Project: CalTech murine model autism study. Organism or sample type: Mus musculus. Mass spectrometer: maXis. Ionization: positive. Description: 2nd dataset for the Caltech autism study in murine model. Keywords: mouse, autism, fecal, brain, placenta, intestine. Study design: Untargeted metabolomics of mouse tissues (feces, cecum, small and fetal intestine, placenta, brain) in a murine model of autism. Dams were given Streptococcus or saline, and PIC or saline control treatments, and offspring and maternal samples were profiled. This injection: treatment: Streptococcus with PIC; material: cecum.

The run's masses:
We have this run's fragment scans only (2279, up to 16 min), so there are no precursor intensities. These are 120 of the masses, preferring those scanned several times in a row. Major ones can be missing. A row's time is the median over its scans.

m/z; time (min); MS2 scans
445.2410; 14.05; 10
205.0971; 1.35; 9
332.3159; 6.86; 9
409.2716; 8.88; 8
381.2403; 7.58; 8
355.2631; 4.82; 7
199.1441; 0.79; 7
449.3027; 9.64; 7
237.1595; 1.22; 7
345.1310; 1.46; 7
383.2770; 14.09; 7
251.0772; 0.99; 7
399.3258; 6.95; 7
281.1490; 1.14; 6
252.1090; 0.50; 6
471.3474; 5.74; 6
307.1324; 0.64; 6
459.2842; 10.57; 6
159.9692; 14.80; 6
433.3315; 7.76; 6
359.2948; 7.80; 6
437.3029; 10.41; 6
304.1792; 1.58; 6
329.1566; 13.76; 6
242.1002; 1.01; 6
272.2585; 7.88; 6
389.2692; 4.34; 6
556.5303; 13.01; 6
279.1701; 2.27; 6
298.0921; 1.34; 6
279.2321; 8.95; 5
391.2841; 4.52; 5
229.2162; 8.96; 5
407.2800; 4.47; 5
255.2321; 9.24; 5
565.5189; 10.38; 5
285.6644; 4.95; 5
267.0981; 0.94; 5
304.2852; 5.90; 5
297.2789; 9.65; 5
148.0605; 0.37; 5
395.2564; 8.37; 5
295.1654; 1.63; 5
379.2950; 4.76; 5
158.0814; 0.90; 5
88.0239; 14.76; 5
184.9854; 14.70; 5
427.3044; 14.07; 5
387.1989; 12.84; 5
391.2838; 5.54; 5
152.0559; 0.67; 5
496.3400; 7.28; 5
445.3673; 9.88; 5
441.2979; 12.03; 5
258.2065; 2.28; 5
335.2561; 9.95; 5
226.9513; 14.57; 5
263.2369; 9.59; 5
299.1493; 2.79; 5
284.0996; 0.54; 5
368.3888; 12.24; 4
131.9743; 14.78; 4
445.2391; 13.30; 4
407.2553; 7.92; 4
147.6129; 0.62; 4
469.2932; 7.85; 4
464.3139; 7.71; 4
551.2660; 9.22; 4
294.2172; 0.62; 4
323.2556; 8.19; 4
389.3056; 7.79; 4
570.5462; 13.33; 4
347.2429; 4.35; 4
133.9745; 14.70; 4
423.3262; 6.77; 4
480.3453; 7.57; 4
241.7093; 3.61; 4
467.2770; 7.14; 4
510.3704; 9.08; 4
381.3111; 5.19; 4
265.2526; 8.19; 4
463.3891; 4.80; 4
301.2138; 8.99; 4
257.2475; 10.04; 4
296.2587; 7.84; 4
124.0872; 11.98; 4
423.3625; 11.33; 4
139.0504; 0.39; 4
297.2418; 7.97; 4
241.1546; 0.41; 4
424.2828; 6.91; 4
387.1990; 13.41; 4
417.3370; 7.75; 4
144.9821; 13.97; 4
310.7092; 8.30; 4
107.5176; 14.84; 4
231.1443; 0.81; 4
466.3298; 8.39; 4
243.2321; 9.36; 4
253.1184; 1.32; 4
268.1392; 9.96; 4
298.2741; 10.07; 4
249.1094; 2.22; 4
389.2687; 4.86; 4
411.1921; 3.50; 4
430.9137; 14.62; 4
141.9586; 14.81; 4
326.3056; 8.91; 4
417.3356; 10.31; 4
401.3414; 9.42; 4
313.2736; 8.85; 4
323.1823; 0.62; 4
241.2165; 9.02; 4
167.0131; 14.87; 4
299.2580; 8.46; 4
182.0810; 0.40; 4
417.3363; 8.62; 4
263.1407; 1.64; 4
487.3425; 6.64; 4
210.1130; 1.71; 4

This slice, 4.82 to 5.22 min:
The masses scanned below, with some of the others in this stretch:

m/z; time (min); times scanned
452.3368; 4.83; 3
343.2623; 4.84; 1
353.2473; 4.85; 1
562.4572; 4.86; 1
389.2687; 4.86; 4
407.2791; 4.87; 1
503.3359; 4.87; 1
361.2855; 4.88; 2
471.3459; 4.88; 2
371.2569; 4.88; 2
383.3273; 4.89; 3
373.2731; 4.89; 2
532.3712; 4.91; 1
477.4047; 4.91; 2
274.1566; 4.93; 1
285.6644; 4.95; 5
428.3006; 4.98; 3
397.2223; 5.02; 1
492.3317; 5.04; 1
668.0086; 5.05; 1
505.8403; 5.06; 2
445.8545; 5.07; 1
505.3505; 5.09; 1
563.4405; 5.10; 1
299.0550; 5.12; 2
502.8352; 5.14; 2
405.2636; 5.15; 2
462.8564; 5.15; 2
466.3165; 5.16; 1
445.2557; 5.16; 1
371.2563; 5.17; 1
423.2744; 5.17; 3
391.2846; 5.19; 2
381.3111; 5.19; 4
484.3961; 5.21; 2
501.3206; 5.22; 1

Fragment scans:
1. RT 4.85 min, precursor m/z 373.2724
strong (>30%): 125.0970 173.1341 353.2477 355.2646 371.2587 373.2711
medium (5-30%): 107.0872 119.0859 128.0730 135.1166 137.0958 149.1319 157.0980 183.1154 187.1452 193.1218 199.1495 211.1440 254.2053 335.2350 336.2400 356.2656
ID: Best ion formula, uncertain: C24H37O3+.

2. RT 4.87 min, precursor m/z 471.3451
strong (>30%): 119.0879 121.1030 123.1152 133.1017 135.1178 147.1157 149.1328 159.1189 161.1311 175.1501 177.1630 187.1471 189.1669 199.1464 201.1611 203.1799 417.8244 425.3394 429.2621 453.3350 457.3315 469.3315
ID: Precursor loses H2O to 453.3350, CH2O2 to 425.3394. Low-mass fragments fit 149.1328 C11H17+, 135.1178 C10H15+, 133.1017 C10H13+. No confident formula. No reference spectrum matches.

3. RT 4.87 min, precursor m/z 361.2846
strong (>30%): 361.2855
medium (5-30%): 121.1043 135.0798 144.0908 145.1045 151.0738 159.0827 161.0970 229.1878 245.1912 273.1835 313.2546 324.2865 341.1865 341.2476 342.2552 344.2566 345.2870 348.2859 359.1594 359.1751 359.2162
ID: Best ion formula, uncertain: C22H37N2O2+.

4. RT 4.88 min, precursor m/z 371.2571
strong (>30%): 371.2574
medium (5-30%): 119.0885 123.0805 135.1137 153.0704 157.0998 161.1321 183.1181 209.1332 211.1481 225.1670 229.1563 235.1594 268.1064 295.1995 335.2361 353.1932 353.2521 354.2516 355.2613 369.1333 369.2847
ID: The ion is C24H35O3+.

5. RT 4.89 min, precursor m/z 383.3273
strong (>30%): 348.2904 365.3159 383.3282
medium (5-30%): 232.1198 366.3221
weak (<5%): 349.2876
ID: C22H43N2O3+; most likely C22H42N2O3 as [M+H]+. No structure assigned. Confidence 0.94.
Peaks: 348.2904 = C22H38NO2+; 365.3159 = C22H41N2O2+; 383.3282 = precursor

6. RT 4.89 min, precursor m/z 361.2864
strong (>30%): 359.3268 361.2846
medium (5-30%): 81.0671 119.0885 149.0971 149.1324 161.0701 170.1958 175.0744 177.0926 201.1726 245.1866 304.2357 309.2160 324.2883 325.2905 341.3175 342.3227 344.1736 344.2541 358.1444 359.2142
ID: Best ion formula, uncertain: C22H37N2O2+. Another ion of the same compound would help confirm this. Much of the strong signal is not assigned to this ion.

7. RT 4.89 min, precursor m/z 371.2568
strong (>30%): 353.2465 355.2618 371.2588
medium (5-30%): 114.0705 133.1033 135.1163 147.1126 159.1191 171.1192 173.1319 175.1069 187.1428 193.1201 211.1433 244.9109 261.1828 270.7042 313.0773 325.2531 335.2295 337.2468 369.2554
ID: Precursor loses H2O to 353.2465, CH2O2 to 325.2531. Candidate ion formulas, none certain: C19H35N2O5+ 0.22. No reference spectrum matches.

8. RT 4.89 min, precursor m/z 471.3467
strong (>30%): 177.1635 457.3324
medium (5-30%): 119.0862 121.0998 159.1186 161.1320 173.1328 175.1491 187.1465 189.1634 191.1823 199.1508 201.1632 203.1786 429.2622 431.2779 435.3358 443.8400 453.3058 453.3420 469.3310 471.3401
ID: C30H47O4+; most likely C30H46O4 as [M+H]+. No structure assigned. Confidence 0.85.
Possible structures for C30H46O4 [M+H]+ (probability): enoxolone, CC1(C(=O)O)CCC2(C)CCC3(C)C(=CC(=O)C4C5(C)CCC(O)C(C)(C)C5CCC43C)C2C1, p=0.16; Macedonic acid, CC12CCC3(C)C(=C1CC(C)(C(=O)O)C(O)C2)C=CC1C2(C)CCC(O)C(C)(C)C2CCC13C, p=0.06; CC(=O)C(C)CCC1(C(=O)O)C=C2C=CC3C4(C)CCC(O)C(C)(C)C4CCC3(C)C2(C)CC1, p=0.03; CC1(C)CC2=C3C=CC4C5(C)CCC(O)C(C)(C)C5CCC4(C)C3(C)CCC2(C(=O)O)CC1O, p=0.03; not listed, p=0.72
Peaks: 119.0862 = C9H11+; 161.1320 = C12H17+; 173.1328 = C13H17+; 175.1491 = C13H19+; 177.1635 = C13H21+; 189.1634 = C14H21+; 201.1632 = C15H21+; 203.1786 = C15H23+; 457.3324 = C29H45O4+

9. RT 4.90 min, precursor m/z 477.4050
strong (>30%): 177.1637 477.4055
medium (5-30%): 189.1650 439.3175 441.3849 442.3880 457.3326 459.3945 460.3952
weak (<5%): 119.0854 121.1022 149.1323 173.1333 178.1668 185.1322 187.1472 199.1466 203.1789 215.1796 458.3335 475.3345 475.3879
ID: C29H53N2O3+; most likely C29H52N2O3 as [M+H]+. No structure assigned. Confidence 0.84.
Peaks: 119.0854 = C9H11+; 121.1022 = C9H13+; 149.1323 = C11H17+; 173.1333 = C13H17+; 177.1637 = C13H21+; 185.1322 = C14H17+; 187.1472 = C14H19+; 189.1650 = C14H21+; 199.1466 = C15H19+; 203.1789 = C15H23+; 215.1796 = C16H23+; 441.3849 = C29H49N2O+; 459.3945 = C29H51N2O2+; 477.4055 = precursor

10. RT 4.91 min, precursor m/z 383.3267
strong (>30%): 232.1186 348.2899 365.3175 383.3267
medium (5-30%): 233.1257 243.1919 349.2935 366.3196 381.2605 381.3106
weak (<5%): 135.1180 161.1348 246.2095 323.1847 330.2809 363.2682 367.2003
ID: Best ion formula, uncertain: C22H43N2O3+. Confidence 0.72.
Peaks: 348.2899 = C22H38NO2+; 365.3175 = C22H41N2O2+; 383.3267 = precursor

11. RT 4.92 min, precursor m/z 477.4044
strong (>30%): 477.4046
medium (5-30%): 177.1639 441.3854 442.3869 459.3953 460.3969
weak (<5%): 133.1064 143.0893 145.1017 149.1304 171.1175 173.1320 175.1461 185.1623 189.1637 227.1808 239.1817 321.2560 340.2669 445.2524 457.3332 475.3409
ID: C29H53N2O3+; most likely C29H52N2O3 as [M+H]+. No structure assigned. Confidence 0.90. Class: Steroids and steroid derivatives.
Possible structures for C29H52N2O3 [M+H]+ (probability): CC(CCC(=O)NCCCCCN)C1CCC2C3CCC4CC(O)CCC4(C)C3CC(O)C12C (in silico), p=0.11; not listed, p=0.89
Peaks: 145.1017 = C11H13+; 171.1175 = C13H15+; 173.1320 = C13H17+; 177.1639 = C13H21+; 189.1637 = C14H21+; 227.1808 = C17H23+; 321.2560 = C19H33N2O2+; 441.3854 = C29H49N2O+; 459.3953 = C29H51N2O2+; 477.4046 = precursor

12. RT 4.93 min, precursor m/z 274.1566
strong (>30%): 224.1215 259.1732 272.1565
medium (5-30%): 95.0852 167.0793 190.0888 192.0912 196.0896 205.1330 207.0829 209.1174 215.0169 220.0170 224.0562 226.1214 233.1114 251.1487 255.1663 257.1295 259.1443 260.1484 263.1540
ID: Precursor loses NH3 to 257.1295. Low-mass fragments fit 95.0852 C7H11+. No confident formula. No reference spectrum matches.

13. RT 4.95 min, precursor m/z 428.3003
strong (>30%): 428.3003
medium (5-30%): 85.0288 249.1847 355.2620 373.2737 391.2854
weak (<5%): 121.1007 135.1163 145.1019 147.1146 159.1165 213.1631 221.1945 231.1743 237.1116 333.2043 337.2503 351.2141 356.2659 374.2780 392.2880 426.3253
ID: Level 3: CAR 16:2;O2 | C23H41NO6 | [M+H]+.
Peaks: 85.0288 = C4H5O2+; 121.1007 = C9H13+; 135.1163 = C10H15+; 145.1019 = C11H13+; 159.1165 = C12H15+; 213.1631 = C16H21+; 231.1743 = C16H23O+; 249.1847 = C16H25O2+; 333.2043 = C20H29O4+; 351.2141 = C20H31O5+; 428.3003 = precursor

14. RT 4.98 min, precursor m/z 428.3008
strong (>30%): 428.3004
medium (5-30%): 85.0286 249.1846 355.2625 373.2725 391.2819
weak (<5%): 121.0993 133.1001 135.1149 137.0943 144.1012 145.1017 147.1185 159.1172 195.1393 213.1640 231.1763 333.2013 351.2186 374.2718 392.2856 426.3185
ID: Fragments are those of a acylcarnitine. Mass fits CAR 16:2;O2, C23H41NO6, as [M+H]+. Only the carbons, unsaturation and extra oxygens of the chain are known.
Peaks: 85.0286 = C4H5O2+; 133.1001 = C10H13+; 144.1012 = C7H14NO2+; 145.1017 = C11H13+; 159.1172 = C12H15+; 195.1393 = C12H19O2+; 213.1640 = C16H21+; 231.1763 = C16H23O+; 249.1846 = C16H25O2+; 351.2186 = C20H31O5+; 374.2718 = C23H36NO3+; 428.3004 = precursor

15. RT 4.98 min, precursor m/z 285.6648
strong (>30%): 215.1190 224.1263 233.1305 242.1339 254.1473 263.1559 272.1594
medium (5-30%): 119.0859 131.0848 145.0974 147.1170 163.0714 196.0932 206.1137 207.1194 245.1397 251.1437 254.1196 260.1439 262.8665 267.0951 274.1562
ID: No confident formula. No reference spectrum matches.

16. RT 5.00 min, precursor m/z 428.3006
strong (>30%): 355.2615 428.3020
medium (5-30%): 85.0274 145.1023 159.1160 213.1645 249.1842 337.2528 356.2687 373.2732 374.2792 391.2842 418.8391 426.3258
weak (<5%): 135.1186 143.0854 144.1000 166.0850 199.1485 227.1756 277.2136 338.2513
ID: Low-mass fragments fit 145.1023 C11H13+, 143.0854 C11H11+. No confident formula. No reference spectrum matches.

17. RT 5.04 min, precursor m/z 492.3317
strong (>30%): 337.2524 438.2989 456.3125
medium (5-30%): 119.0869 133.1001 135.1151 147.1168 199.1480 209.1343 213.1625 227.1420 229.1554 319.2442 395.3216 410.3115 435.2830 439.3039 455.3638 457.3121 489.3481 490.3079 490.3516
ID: Best ion formula, uncertain: C28H46NO6+.

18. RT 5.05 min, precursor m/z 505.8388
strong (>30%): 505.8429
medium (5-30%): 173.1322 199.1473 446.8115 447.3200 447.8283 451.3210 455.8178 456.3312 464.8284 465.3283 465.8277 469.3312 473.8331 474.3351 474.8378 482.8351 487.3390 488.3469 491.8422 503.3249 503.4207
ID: No confident formula. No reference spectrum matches.

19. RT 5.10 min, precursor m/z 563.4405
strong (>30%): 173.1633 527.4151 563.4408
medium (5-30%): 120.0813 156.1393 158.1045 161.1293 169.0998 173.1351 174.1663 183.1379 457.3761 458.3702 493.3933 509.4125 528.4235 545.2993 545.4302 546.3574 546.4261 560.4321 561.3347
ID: Precursor loses H2O to 545.4302, 3 H2O to 509.4125. Low-mass fragments fit 156.1393 C9H18NO+, 120.0813 C8H10N+. No confident formula. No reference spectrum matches.

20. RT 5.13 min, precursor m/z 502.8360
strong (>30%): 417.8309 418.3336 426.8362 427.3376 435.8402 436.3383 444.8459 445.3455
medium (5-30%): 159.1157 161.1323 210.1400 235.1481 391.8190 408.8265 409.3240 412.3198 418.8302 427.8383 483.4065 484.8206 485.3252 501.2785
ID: Low-mass fragments fit 161.1323 C12H17+. No confident formula. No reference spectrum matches.

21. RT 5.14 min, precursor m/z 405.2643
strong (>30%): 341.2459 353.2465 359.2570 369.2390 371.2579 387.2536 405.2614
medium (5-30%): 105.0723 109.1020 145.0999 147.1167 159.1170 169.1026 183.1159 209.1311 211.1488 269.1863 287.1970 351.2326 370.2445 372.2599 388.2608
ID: The ion is C24H37O5+. Confidence 0.99. Class: Steroids and steroid derivatives.
Peaks: 109.1020 = C8H13+; 145.0999 = C11H13+; 147.1167 = C11H15+; 159.1170 = C12H15+; 169.1026 = C13H13+; 183.1159 = C14H15+; 209.1311 = C16H17+; 211.1488 = C16H19+; 341.2459 = C23H33O2+; 351.2326 = C24H31O2+; 359.2570 = C23H35O3+; 387.2536 = C24H35O4+; 405.2614 = precursor

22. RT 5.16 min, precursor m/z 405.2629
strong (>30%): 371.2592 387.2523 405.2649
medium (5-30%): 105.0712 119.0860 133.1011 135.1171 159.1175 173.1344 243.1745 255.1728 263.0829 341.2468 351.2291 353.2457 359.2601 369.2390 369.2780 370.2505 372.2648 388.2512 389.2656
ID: The ion is C24H37O5+. Confidence 0.98.
Peaks: 105.0712 = C8H9+; 119.0860 = C9H11+; 133.1011 = C10H13+; 135.1171 = C10H15+; 159.1175 = C12H15+; 243.1745 = C17H23O+; 255.1728 = C18H23O+; 341.2468 = C23H33O2+; 351.2291 = C24H31O2+; 359.2601 = C23H35O3+; 387.2523 = C24H35O4+; 405.2649 = precursor

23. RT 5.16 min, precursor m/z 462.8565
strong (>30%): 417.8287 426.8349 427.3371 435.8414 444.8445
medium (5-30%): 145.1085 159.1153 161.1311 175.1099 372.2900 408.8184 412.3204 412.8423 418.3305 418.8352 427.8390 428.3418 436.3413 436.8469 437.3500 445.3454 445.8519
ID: Precursor loses H2O to 444.8445, 2 H2O to 426.8349. No confident formula. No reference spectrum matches.

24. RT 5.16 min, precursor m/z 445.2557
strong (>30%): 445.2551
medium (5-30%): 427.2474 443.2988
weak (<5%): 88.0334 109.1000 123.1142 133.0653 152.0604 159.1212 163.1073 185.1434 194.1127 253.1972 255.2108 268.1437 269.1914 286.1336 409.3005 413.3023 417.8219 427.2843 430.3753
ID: Best ion formula, uncertain: C24H38NaO6+.

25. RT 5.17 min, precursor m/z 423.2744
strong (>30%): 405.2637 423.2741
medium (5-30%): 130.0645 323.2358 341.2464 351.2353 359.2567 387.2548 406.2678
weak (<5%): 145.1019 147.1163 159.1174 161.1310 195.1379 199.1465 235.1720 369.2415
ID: C24H39O6+; most likely C24H38O6 as [M+H]+. No structure assigned. Confidence 0.91.
Peaks: 145.1019 = C11H13+; 147.1163 = C11H15+; 159.1174 = C12H15+; 195.1379 = C12H19O2+; 323.2358 = C23H31O+; 341.2464 = C23H33O2+; 359.2567 = C23H35O3+; 369.2415 = C24H33O3+; 387.2548 = C24H35O4+; 405.2637 = C24H37O5+; 423.2741 = precursor

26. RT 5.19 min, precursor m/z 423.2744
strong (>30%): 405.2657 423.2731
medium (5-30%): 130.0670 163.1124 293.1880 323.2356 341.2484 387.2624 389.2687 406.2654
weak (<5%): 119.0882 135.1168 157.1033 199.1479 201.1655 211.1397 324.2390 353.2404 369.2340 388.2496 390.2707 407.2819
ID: Best ion formula, uncertain: C24H39O6+. Confidence 0.69.
Peaks: 135.1168 = C10H15+; 163.1124 = C11H15O+; 199.1479 = C15H19+; 293.1880 = C21H25O+; 323.2356 = C23H31O+; 341.2484 = C23H33O2+; 405.2657 = C24H37O5+; 423.2731 = precursor

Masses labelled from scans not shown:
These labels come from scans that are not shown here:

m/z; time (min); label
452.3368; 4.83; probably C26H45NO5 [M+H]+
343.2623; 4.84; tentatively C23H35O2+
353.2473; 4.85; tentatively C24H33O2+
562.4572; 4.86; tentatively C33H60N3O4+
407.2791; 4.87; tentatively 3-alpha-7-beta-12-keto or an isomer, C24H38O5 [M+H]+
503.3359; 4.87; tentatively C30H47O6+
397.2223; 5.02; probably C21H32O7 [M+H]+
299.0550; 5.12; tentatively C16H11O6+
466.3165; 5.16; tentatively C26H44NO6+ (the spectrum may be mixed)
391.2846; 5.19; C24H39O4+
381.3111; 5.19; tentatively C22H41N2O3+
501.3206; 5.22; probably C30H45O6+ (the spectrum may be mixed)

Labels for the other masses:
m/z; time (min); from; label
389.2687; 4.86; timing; probably [M+H-H2O]+ of the molecule that gives 407.2791 (tentatively 3-alpha-7-beta-12-keto or an isomer)
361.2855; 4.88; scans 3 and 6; tentatively C22H37N2O2+
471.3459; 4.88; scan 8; probably C30H46O4 [M+H]+
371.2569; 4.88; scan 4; probably C24H35O3+
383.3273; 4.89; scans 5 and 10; probably C22H42N2O3 [M+H]+
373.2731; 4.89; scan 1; tentatively C24H37O3+
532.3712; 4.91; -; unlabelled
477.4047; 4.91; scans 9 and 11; probably C29H52N2O3 [M+H]+
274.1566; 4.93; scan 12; unlabelled
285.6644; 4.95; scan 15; unlabelled
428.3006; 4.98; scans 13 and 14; CAR 16:2;O2, C23H41NO6 [M+H]+
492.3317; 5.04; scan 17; tentatively C28H46NO6+
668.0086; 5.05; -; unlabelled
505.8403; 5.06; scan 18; unlabelled
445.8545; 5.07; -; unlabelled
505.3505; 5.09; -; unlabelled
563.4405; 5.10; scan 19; unlabelled
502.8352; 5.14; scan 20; unlabelled
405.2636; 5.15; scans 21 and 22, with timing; probably [M+H-H2O]+ of the molecule that gives 423.2744 (C24H38O6)
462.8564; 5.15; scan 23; unlabelled
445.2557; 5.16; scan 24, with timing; probably [M+Na]+ of the molecule that gives 423.2744 (C24H38O6)
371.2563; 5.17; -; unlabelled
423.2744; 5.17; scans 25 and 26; probably C24H38O6 [M+H]+
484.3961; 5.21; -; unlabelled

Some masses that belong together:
- At 4.87 min, 2 masses probably come from one molecule, tentatively 3-alpha-7-beta-12-keto or an isomer (C24H38O5): 407.2791 [M+H]+ and 389.2687 [M+H-H2O]+.
- At 5.17 min, 3 masses probably come from one molecule, C24H38O6: 423.2744 [M+H]+, 445.2557 [M+Na]+ and 405.2636 [M+H-H2O]+.